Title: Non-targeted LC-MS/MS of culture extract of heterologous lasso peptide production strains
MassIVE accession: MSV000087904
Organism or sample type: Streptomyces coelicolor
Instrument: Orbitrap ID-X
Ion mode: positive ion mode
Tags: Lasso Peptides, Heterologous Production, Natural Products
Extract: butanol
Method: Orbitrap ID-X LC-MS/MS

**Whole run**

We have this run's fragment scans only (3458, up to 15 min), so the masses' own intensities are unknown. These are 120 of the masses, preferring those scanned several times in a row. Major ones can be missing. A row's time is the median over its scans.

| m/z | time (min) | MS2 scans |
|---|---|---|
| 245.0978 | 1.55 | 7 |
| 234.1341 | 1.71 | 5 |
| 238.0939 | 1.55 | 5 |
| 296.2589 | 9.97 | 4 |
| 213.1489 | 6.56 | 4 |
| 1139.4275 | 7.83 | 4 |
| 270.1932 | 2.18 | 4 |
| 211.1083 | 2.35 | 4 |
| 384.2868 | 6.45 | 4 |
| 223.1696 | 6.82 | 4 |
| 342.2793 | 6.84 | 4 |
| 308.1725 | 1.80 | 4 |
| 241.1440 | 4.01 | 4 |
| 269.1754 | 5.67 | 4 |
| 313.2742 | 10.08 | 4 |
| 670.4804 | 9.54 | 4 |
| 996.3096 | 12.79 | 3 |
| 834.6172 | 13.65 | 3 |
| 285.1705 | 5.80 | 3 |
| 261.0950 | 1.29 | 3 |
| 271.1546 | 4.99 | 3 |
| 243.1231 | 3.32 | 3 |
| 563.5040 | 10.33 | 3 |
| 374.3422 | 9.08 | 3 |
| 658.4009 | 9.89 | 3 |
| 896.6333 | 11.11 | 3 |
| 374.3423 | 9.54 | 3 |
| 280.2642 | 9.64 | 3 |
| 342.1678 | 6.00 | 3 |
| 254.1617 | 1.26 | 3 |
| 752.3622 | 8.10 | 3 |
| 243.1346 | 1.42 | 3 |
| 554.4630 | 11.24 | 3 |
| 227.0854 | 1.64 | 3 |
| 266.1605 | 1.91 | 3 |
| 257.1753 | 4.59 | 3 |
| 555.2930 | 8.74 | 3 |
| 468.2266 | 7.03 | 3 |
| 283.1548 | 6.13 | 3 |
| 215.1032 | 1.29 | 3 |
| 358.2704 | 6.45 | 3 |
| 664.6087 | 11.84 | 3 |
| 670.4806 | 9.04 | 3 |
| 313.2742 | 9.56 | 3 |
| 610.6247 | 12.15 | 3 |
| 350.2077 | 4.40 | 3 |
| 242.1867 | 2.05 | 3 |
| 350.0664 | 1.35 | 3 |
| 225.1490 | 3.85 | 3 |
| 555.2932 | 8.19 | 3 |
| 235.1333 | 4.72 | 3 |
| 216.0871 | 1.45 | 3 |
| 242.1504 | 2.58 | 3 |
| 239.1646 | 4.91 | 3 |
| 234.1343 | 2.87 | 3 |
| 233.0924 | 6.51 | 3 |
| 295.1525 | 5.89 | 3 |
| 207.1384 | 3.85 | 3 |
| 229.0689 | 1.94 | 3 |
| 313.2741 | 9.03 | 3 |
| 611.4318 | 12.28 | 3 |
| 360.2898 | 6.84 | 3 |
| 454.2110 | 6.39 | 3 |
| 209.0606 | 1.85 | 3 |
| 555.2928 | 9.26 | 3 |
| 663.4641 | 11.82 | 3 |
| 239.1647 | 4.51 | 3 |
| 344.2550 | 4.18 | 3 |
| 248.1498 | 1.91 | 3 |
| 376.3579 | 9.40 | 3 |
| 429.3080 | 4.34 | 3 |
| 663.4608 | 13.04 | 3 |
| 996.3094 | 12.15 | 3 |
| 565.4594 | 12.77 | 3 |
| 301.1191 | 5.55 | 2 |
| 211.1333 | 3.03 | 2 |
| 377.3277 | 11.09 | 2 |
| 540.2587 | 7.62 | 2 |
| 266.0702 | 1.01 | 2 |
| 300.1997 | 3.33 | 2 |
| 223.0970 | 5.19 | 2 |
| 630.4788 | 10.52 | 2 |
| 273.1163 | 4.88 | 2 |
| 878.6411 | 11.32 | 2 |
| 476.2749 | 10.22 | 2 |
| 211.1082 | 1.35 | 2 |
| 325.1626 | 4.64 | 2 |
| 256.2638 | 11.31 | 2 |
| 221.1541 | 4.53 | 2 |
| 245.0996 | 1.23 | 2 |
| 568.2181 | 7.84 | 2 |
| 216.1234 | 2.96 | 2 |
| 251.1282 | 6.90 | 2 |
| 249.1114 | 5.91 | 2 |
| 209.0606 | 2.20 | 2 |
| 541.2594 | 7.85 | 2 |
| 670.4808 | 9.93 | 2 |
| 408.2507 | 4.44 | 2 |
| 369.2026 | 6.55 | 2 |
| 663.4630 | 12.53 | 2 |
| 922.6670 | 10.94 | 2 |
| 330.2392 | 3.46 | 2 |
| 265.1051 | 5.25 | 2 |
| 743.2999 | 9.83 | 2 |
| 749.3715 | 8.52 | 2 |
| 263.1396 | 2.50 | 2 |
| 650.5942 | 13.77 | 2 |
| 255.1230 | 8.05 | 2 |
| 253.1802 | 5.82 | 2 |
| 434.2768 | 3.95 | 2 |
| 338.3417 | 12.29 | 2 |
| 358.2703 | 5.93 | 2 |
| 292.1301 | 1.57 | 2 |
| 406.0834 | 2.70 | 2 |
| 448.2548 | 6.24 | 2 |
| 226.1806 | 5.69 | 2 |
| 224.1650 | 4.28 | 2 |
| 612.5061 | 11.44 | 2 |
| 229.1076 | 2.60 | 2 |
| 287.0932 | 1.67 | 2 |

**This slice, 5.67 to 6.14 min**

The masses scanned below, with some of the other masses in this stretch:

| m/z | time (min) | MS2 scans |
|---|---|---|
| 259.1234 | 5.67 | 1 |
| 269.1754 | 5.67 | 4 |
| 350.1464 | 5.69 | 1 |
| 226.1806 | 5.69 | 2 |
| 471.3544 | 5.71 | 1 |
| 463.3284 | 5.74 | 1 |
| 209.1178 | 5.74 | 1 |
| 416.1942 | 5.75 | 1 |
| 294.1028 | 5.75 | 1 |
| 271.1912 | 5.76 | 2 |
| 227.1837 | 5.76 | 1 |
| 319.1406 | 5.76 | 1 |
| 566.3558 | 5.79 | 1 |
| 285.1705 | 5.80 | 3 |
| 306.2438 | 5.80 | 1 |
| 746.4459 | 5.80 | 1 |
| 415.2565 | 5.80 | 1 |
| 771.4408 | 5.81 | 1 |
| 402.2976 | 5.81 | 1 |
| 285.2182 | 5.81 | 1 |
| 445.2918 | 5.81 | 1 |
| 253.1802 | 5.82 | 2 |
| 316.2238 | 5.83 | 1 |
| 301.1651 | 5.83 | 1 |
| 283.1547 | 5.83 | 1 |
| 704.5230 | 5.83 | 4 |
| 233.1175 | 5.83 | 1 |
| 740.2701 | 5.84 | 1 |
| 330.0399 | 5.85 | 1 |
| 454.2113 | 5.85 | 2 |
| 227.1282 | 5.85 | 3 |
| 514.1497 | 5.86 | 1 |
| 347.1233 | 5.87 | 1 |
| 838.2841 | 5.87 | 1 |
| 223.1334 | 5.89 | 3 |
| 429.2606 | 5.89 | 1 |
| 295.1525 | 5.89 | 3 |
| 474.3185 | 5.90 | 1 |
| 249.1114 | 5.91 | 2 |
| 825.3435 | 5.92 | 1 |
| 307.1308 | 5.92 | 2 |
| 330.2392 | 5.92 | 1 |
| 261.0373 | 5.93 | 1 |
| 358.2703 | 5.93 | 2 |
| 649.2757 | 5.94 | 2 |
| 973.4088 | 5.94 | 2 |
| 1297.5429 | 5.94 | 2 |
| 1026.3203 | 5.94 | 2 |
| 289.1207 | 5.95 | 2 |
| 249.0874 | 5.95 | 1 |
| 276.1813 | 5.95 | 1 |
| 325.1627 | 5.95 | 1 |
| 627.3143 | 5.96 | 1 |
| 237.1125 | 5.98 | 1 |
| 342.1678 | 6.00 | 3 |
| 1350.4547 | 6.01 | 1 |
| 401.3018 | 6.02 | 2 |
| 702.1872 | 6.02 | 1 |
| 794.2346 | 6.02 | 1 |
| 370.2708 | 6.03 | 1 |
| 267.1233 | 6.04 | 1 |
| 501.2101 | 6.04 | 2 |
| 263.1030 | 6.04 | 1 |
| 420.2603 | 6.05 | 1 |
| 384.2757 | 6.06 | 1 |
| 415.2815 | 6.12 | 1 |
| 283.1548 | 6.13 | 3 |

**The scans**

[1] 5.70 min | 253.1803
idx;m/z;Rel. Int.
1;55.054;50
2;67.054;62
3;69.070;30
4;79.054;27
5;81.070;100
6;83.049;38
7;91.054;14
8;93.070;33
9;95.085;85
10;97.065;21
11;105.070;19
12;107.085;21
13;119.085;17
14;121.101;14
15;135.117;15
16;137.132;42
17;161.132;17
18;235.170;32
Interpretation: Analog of b-Caryophyllene oxide (C=C1CCC2OC2(C)CCC2C1CC2(C)C); mass difference +31.9898, +O2. Formula C15H24O3, [M+H]+. Suggests two more oxygens. The link is tentative.
Assigned peaks:
  55.054 C4H7+
  67.054 C5H7+
  69.070 C5H9+
  79.054 C6H7+
  81.070 C6H9+
  83.049 C5H7O+
  91.054 C7H7+
  93.070 C7H9+
  95.085 C7H11+
  97.065 C6H9O+
  105.070 C8H9+
  107.085 C8H11+
  119.085 C9H11+
  121.101 C9H13+
  135.117 C10H15+
  137.132 C10H17+
  161.132 C12H17+ loss of C3H8O3
  235.170 C15H23O2+ loss of H2O

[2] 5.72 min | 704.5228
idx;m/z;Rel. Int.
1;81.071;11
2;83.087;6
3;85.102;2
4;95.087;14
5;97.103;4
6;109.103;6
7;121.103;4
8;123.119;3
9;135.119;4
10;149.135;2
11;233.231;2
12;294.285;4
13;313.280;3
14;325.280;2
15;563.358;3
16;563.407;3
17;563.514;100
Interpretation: Composition C38H75NO8P+; not identified further. (p = 0.91).
Assigned peaks:
  563.514 C33H72O4P+

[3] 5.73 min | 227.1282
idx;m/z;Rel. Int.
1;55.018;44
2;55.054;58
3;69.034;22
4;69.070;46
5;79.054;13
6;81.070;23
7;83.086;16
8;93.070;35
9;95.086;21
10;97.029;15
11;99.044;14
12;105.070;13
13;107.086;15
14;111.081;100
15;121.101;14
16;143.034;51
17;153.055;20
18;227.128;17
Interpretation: Composition C12H19O4+; not identified further. (p = 1.00).
Assigned peaks:
  55.018 C3H3O+
  55.054 C4H7+
  69.034 C4H5O+
  69.070 C5H9+
  79.054 C6H7+
  81.070 C6H9+
  83.086 C6H11+
  93.070 C7H9+
  95.086 C7H11+
  97.029 C5H5O2+
  99.044 C5H7O2+
  105.070 C8H9+
  107.086 C8H11+
  111.081 C7H11O+
  121.101 C9H13+
  143.034 C6H7O4+ loss of C6H12
  153.055 C8H9O3+ loss of C4H10O
  227.128 C12H19O4+ (precursor)

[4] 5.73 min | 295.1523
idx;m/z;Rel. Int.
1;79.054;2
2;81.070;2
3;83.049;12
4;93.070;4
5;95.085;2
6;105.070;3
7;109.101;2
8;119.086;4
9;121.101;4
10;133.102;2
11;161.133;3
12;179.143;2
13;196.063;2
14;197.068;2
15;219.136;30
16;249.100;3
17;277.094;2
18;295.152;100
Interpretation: Ion formula probably C14H24NaO5+. This ion alone may not settle the call. (p = 0.84).
Assigned peaks:
  79.054 C6H7+
  81.070 C6H9+
  83.049 C5H7O+
  93.070 C7H9+
  95.085 C7H11+
  105.070 C8H9+
  109.101 C8H13+
  119.086 C9H11+
  121.101 C9H13+
  133.102 C10H13+
  161.133 C12H17+
  179.143 C12H19O+
  219.136 C12H20NaO2+ loss of C2H4O3
  295.152 C14H24NaO5+ (precursor)

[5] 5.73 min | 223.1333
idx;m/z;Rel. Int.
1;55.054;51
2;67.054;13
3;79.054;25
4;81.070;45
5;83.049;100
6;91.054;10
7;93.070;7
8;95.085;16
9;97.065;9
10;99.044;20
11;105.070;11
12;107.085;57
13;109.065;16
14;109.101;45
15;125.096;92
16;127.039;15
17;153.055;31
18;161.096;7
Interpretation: Composition C13H19O3+; not identified further. (p = 0.99).
Assigned peaks:
  55.054 C4H7+
  67.054 C5H7+
  79.054 C6H7+
  81.070 C6H9+
  83.049 C5H7O+
  91.054 C7H7+
  93.070 C7H9+
  95.085 C7H11+
  97.065 C6H9O+
  99.044 C5H7O2+
  105.070 C8H9+
  107.085 C8H11+
  109.065 C7H9O+
  109.101 C8H13+
  125.096 C8H13O+ loss of C5H6O2
  127.039 C6H7O3+ loss of C7H12
  153.055 C8H9O3+ loss of C5H10
  161.096 C11H13O+ loss of C2H6O2

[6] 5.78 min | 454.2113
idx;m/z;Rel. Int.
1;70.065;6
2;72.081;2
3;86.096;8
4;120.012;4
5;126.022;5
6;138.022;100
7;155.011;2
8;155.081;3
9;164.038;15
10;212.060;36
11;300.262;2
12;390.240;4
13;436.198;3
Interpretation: Fragments with one fitting formula: 86.096 C5H12N+, 70.065 C4H8N+.

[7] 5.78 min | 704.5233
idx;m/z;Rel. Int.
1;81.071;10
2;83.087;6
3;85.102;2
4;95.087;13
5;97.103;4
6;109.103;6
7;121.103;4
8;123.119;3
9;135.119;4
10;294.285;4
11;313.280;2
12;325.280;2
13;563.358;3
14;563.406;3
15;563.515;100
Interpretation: Composition C38H75NO8P+; not identified further. (p = 0.91). Class: Glycerophospholipids.
Assigned peaks:
  563.515 C33H72O4P+

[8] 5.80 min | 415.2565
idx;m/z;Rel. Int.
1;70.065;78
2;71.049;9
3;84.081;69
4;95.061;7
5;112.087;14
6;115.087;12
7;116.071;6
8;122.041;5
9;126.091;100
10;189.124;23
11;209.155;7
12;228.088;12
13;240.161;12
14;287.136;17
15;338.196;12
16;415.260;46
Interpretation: Fragments with one fitting formula: 126.091 C7H12NO+, 116.071 C5H10NO2+, 115.087 C5H11N2O+, 112.087 C5H10N3+, 95.061 C5H7N2+, 84.081 C5H10N+, 71.049 C4H7O+, 70.065 C4H8N+.

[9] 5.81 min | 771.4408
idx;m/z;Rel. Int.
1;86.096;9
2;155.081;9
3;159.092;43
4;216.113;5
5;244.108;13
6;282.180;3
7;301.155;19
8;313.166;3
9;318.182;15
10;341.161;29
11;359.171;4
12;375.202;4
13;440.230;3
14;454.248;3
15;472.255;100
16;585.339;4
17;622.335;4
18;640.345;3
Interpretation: Fragments with one fitting formula: 159.092 C10H11N2+, 155.081 C7H11N2O2+, 86.096 C5H12N+.

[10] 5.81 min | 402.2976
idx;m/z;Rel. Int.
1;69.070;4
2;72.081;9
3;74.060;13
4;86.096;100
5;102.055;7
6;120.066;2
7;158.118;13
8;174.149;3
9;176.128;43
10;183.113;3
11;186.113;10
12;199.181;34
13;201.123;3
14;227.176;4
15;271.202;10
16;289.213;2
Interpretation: Fragments with one fitting formula: 158.118 C8H16NO2+, 102.055 C4H8NO2+, 86.096 C5H12N+, 74.060 C3H8NO+, 72.081 C4H10N+. Tentative formulas, best first: C20H40N3O5+, score 0.31.

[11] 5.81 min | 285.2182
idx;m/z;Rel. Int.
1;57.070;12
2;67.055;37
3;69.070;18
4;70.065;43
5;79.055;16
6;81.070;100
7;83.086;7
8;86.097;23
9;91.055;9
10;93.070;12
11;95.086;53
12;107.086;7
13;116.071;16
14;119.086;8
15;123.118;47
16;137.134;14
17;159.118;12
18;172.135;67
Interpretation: Fragments with one fitting formula: 95.086 C7H11+, 93.070 C7H9+, 91.055 C7H7+, 86.097 C5H12N+, 83.086 C6H11+, 81.070 C6H9+, 79.055 C6H7+, 70.065 C4H8N+, 69.070 C5H9+, 67.055 C5H7+, 57.070 C4H9+.

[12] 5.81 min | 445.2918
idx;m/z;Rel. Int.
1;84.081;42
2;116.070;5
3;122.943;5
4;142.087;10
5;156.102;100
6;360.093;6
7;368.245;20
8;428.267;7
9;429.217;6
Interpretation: Ion formula probably C22H41N2O7+. (p = 0.63).
Candidates for C22H40N2O7 [M+H]+, with the chance of each:
  Broussonetine J, CC(=O)N1CCCCC1C(O)C(O)CCCCCCC1C(O)C(O)C(CO)N1C(C)=O 0.46
  not listed 0.54
Assigned peaks:
  84.081 C5H10N+
  116.070 C5H10NO2+
  142.087 C7H12NO2+
  156.102 C8H14NO2+
  368.245 C20H34NO5+ loss of C2H7NO2

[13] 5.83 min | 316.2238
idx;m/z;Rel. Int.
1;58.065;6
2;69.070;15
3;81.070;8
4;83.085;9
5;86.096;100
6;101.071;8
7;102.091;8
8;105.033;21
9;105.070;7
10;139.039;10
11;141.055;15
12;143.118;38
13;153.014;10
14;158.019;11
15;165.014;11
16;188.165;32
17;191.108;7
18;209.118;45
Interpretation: Fragments with one fitting formula: 143.118 C7H15N2O+, 141.055 C7H9O3+, 105.070 C8H9+, 102.091 C5H12NO+, 101.071 C4H9N2O+, 86.096 C5H12N+, 83.085 C6H11+, 81.070 C6H9+, 69.070 C5H9+, 58.065 C3H8N+. Tentative formulas, best first: C15H30N3O4+, score 0.42.

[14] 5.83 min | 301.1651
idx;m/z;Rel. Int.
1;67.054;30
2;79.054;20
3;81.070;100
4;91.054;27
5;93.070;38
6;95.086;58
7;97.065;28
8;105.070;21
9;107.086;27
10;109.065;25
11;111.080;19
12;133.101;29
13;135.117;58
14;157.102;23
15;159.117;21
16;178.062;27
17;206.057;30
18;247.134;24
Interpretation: Ion formula probably C15H25O6+. (p = 0.83).
Assigned peaks:
  67.054 C5H7+
  79.054 C6H7+
  81.070 C6H9+
  91.054 C7H7+
  93.070 C7H9+
  95.086 C7H11+
  97.065 C6H9O+
  105.070 C8H9+
  107.086 C8H11+
  109.065 C7H9O+
  111.080 C7H11O+
  133.101 C10H13+
  135.117 C10H15+
  157.102 C12H13+
  159.117 C12H15+

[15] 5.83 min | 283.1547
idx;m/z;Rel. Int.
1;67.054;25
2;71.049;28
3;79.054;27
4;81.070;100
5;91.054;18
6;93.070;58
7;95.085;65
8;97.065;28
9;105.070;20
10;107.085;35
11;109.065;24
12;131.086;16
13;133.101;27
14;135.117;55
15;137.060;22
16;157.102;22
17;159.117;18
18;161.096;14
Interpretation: Ion C15H23O5+, likely [M+H]+ of C15H22O5; structure open. (p = 0.85).
Candidates for C15H22O5 [M+H]+, with the chance of each:
  artemisinin, CC1CCC2C(C)C(=O)OC3OC4(C)CCC1C32OO4 0.37
  C=C1C(=O)OC(CC(C)=O)C1CC(=O)C(C)CCCO 0.03
  not listed 0.60
Assigned peaks:
  67.054 C5H7+
  71.049 C4H7O+
  79.054 C6H7+
  81.070 C6H9+
  91.054 C7H7+
  93.070 C7H9+
  95.085 C7H11+
  97.065 C6H9O+
  105.070 C8H9+
  107.085 C8H11+
  109.065 C7H9O+
  131.086 C10H11+
  133.101 C10H13+
  135.117 C10H15+
  137.060 C8H9O2+
  157.102 C12H13+
  159.117 C12H15+
  161.096 C11H13O+

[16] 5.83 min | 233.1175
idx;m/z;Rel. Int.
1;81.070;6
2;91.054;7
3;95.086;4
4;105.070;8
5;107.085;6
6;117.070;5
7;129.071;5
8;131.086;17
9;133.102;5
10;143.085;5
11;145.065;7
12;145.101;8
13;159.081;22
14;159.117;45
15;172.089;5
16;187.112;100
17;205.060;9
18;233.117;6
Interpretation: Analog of Dehydrocostus lactone (C=C1C(=O)OC2C1CCC(=C)C1CCC(=C)C12); mass difference +1.9793, +O -CH2. That gives C14H16O3 ([M+H]+). The scaffold is a hypothesis.
Assigned peaks:
  81.070 C6H9+
  91.054 C7H7+
  95.086 C7H11+
  105.070 C8H9+
  107.085 C8H11+
  117.070 C9H9+
  129.071 C10H9+
  131.086 C10H11+
  133.102 C10H13+
  143.085 C11H11+ loss of C3H6O3
  145.065 C10H9O+ loss of C4H8O2
  145.101 C11H13+ loss of C3H4O3
  159.081 C11H11O+ loss of C3H6O2
  159.117 C12H15+ loss of C2H2O3
  187.112 C13H15O+ loss of CH2O2
  233.117 C14H17O3+ (precursor)

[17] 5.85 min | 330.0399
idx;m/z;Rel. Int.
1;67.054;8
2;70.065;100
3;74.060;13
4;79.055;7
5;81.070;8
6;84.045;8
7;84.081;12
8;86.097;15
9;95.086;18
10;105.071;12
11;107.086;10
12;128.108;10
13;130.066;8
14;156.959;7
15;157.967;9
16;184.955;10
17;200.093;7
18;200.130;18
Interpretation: Fragments with one fitting formula: 107.086 C8H11+, 95.086 C7H11+, 86.097 C5H12N+, 84.081 C5H10N+, 84.045 C4H6NO+, 81.070 C6H9+, 79.055 C6H7+, 74.060 C3H8NO+, 70.065 C4H8N+, 67.054 C5H7+.

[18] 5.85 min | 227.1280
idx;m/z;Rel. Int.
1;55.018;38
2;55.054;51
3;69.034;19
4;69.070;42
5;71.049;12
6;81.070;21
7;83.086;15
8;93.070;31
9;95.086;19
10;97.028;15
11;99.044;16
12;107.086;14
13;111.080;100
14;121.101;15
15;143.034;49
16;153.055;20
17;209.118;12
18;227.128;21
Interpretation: Composition C12H19O4+; not identified further. (p = 1.00).
Assigned peaks:
  55.018 C3H3O+
  55.054 C4H7+
  69.034 C4H5O+
  69.070 C5H9+
  71.049 C4H7O+
  81.070 C6H9+
  83.086 C6H11+
  93.070 C7H9+
  95.086 C7H11+
  97.028 C5H5O2+
  99.044 C5H7O2+
  107.086 C8H11+
  111.080 C7H11O+
  121.101 C9H13+
  143.034 C6H7O4+ loss of C6H12
  153.055 C8H9O3+ loss of C4H10O
  209.118 C12H17O3+ loss of H2O
  227.128 C12H19O4+ (precursor)

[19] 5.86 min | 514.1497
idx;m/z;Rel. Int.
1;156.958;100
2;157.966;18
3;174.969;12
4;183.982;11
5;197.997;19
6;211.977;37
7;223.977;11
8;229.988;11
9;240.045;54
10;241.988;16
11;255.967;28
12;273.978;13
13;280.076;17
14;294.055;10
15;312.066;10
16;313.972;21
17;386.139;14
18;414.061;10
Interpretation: Tentative formulas, best first: C21H28N3O10S+, score 0.28.

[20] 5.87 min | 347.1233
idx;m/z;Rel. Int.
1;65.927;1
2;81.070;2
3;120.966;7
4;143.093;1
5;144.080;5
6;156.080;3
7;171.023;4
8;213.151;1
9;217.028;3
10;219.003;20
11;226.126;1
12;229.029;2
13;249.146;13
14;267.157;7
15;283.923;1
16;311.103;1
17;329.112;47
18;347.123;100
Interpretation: Ion C13H25NaO7P+, likely [M+Na]+ of C13H25O7P; structure open. (p = 0.97).
Assigned peaks:
  219.003 C5H9NaO6P+
  249.146 C13H22NaO3+ loss of H3PO4
  267.157 C13H24NaO4+ loss of HPO3
  329.112 C13H23NaO6P+ loss of H2O
  347.123 C13H25NaO7P+ (precursor)

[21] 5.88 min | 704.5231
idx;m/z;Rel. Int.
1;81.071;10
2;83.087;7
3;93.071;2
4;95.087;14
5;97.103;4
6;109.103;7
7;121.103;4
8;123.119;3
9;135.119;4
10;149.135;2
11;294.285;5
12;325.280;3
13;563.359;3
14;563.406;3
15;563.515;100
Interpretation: Composition C38H75NO8P+; not identified further. (p = 0.91). Class: Glycerophospholipids.
Assigned peaks:
  563.515 C33H72O4P+

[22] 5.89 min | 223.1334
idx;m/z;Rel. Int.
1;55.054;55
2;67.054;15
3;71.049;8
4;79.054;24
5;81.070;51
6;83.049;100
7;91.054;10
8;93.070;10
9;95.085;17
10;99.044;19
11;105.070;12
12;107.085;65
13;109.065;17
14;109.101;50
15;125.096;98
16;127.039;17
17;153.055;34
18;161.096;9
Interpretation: Composition C13H19O3+; not identified further. (p = 0.99).
Assigned peaks:
  55.054 C4H7+
  67.054 C5H7+
  71.049 C4H7O+
  79.054 C6H7+
  81.070 C6H9+
  83.049 C5H7O+
  91.054 C7H7+
  93.070 C7H9+
  95.085 C7H11+
  99.044 C5H7O2+
  105.070 C8H9+
  107.085 C8H11+
  109.065 C7H9O+
  109.101 C8H13+
  125.096 C8H13O+ loss of C5H6O2
  127.039 C6H7O3+ loss of C7H12
  153.055 C8H9O3+ loss of C5H10
  161.096 C11H13O+ loss of C2H6O2

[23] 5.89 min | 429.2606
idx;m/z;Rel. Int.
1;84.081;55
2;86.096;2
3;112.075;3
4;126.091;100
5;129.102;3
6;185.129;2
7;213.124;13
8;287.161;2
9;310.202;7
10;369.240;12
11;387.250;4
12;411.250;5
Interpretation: Neutral losses: C2H4O2 to 369.240. Tentative formulas, best first: C21H37N2O7+, score 0.82. The first would be C21H36N2O7 as [M+H]+. Assuming C21H37N2O7+: fragments: 411.250 C21H35N2O6+, 369.240 C19H33N2O5+, 310.202 C17H28NO4+, 213.124 C10H17N2O3+, 126.091 C7H12NO+, 84.081 C5H10N+.

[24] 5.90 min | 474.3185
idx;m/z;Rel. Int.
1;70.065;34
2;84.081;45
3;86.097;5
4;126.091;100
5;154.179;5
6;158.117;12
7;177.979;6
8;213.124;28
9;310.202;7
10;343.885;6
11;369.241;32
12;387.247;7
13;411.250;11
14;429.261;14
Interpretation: Neutral losses: C2H7N to 429.261. Fragments with one fitting formula: 158.117 C8H16NO2+, 126.091 C7H12NO+, 86.097 C5H12N+, 84.081 C5H10N+, 70.065 C4H8N+. Tentative formulas, best first: C23H44N3O7+, score 0.17.

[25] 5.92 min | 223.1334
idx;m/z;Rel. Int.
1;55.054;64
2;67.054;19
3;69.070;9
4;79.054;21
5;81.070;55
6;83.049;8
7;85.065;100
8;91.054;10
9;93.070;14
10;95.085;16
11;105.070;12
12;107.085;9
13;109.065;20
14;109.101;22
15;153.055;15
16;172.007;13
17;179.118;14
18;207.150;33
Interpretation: Ion C13H19O3+, likely [M+H]+ of C13H18O3; structure open. (p = 0.72).
Assigned peaks:
  55.054 C4H7+
  67.054 C5H7+
  69.070 C5H9+
  79.054 C6H7+
  81.070 C6H9+
  83.049 C5H7O+
  85.065 C5H9O+
  91.054 C7H7+
  93.070 C7H9+
  95.085 C7H11+
  105.070 C8H9+
  107.085 C8H11+
  109.065 C7H9O+
  109.101 C8H13+
  153.055 C8H9O3+ loss of C5H10

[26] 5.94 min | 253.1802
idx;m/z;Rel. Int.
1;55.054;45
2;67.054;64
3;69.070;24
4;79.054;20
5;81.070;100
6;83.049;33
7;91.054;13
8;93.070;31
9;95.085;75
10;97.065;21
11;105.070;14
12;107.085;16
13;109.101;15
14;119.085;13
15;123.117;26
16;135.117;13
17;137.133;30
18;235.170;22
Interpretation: Composition C15H25O3+; not identified further. (p = 1.00).
Assigned peaks:
  55.054 C4H7+
  67.054 C5H7+
  69.070 C5H9+
  79.054 C6H7+
  81.070 C6H9+
  83.049 C5H7O+
  91.054 C7H7+
  93.070 C7H9+
  95.085 C7H11+
  97.065 C6H9O+
  105.070 C8H9+
  107.085 C8H11+
  109.101 C8H13+
  119.085 C9H11+
  123.117 C9H15+
  135.117 C10H15+
  137.133 C10H17+
  235.170 C15H23O2+ loss of H2O

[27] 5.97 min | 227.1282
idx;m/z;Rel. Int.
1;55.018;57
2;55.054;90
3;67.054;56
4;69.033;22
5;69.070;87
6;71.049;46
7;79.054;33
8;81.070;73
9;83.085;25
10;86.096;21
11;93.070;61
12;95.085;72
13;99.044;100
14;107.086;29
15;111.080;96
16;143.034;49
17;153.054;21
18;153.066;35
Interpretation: Precursor ion composition C12H19O4+; no structure assigned.
Assigned peaks:
  55.018 C3H3O+
  55.054 C4H7+
  67.054 C5H7+
  69.033 C4H5O+
  69.070 C5H9+
  71.049 C4H7O+
  79.054 C6H7+
  81.070 C6H9+
  83.085 C6H11+
  93.070 C7H9+
  95.085 C7H11+
  99.044 C5H7O2+
  107.086 C8H11+
  111.080 C7H11O+
  143.034 C6H7O4+ loss of C6H12
  153.054 C8H9O3+ loss of C4H10O

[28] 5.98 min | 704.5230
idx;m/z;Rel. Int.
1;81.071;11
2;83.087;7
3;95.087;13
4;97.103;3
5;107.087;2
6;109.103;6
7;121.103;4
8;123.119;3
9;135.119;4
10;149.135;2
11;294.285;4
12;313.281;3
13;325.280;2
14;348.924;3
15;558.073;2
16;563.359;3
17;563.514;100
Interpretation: Composition C38H75NO8P+; not identified further. (p = 0.91). Class: Glycerophospholipids.
Assigned peaks:
  563.514 C33H72O4P+

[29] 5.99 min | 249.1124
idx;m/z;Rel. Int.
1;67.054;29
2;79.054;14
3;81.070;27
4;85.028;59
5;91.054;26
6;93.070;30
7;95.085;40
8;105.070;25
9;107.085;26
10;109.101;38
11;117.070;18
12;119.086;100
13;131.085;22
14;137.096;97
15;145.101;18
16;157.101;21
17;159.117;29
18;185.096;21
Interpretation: Composition C14H17O4+; not identified further. (p = 0.98).
Assigned peaks:
  67.054 C5H7+
  79.054 C6H7+
  81.070 C6H9+
  85.028 C4H5O2+
  91.054 C7H7+
  93.070 C7H9+
  95.085 C7H11+
  105.070 C8H9+
  107.085 C8H11+
  109.101 C8H13+
  117.070 C9H9+
  119.086 C9H11+
  131.085 C10H11+
  137.096 C9H13O+
  145.101 C11H13+
  157.101 C12H13+ loss of C2H4O4
  159.117 C12H15+ loss of C2H2O4
  185.096 C13H13O+ loss of CH2O2 + H2O

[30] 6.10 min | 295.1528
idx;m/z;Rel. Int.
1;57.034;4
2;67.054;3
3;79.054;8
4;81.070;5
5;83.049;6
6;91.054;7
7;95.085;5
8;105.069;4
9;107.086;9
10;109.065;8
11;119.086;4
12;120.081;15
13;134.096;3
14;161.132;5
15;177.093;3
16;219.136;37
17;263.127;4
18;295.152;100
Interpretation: Neutral losses: CH4O to 263.127. Fragments with one fitting formula: 134.096 C9H12N+, 120.081 C8H10N+, 119.086 C9H11+, 109.065 C7H9O+, 107.086 C8H11+, 105.069 C8H9+, 95.085 C7H11+, 91.054 C7H7+, 83.049 C5H7O+, 81.070 C6H9+, 79.054 C6H7+, 67.054 C5H7+, 57.034 C3H5O+.

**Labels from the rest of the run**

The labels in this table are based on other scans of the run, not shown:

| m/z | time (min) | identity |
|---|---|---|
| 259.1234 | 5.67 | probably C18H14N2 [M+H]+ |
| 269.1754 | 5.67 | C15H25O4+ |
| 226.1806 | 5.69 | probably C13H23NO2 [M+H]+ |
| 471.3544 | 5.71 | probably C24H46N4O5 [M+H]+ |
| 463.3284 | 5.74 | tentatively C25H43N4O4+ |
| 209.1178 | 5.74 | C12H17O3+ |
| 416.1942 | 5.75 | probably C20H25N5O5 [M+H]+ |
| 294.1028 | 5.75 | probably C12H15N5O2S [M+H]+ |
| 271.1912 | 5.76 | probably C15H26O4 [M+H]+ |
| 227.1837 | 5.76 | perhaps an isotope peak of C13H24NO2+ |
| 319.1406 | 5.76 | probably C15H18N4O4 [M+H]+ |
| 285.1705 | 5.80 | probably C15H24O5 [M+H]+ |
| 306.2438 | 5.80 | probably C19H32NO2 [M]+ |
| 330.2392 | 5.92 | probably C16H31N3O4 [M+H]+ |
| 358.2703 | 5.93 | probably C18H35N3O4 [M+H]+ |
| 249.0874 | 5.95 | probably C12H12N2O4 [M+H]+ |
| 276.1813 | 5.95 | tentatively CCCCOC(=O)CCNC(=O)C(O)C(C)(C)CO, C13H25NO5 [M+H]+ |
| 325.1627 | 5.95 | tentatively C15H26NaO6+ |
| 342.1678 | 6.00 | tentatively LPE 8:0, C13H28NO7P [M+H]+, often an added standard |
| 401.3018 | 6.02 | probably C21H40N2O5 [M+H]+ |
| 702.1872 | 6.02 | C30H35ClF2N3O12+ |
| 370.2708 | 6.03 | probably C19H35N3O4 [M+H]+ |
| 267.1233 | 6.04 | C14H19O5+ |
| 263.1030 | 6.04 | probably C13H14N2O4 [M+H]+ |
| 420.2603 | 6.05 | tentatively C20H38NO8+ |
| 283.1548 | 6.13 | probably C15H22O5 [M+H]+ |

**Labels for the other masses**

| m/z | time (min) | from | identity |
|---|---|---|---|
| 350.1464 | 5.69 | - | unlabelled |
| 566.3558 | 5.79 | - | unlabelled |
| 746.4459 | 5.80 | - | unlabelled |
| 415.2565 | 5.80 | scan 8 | unlabelled |
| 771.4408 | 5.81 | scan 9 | unlabelled |
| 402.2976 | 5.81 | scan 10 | unlabelled |
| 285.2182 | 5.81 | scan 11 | unlabelled |
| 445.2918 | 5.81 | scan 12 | tentatively C22H41N2O7+ |
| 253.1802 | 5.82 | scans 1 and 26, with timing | probably [M+H-H2O]+ of the molecule that gives 271.1912 (C15H26O4) |
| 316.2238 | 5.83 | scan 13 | unlabelled |
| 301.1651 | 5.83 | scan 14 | tentatively C15H25O6+ |
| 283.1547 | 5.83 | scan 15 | probably C15H22O5 [M+H]+ |
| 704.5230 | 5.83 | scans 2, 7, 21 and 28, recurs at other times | C38H75NO8P+ (perhaps background, or a peak's tail) |
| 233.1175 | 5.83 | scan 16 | probably C14H16O3 [M+H]+ |
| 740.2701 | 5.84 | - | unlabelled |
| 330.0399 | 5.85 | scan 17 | unlabelled |
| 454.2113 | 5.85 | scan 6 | unlabelled |
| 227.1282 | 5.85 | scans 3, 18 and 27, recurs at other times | C12H19O4+ (perhaps background, or a peak's tail) |
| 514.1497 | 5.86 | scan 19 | unlabelled |
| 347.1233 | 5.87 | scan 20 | probably C13H25O7P [M+Na]+ |
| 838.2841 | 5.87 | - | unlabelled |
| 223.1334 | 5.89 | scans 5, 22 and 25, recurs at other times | probably C13H18O3 [M+H]+ (perhaps background, or a peak's tail) |
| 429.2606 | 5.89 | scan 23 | unlabelled |
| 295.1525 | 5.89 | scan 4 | tentatively C14H24NaO5+ |
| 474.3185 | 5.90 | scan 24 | unlabelled |
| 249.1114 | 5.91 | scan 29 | C14H17O4+ |
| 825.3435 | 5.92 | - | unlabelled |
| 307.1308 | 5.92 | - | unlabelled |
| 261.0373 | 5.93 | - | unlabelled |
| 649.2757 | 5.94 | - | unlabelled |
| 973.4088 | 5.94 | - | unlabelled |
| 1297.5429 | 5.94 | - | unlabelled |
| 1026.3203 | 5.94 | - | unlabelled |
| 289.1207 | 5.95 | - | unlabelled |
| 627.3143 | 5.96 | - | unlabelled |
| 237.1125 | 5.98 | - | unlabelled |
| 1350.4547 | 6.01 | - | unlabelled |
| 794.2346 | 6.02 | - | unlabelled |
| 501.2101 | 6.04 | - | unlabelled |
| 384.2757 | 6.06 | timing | probably [M+H-NH3]+ of the molecule that gives 401.3018 (C21H40N2O5) |
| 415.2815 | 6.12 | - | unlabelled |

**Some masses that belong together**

- At 5.76 min, 2 masses probably come from one molecule, C15H26O4: 271.1912 [M+H]+ and 253.1802 [M+H-H2O]+.
- At 6.02 min, 2 masses probably come from one molecule, C21H40N2O5: 401.3018 [M+H]+ and 384.2757 [M+H-NH3]+.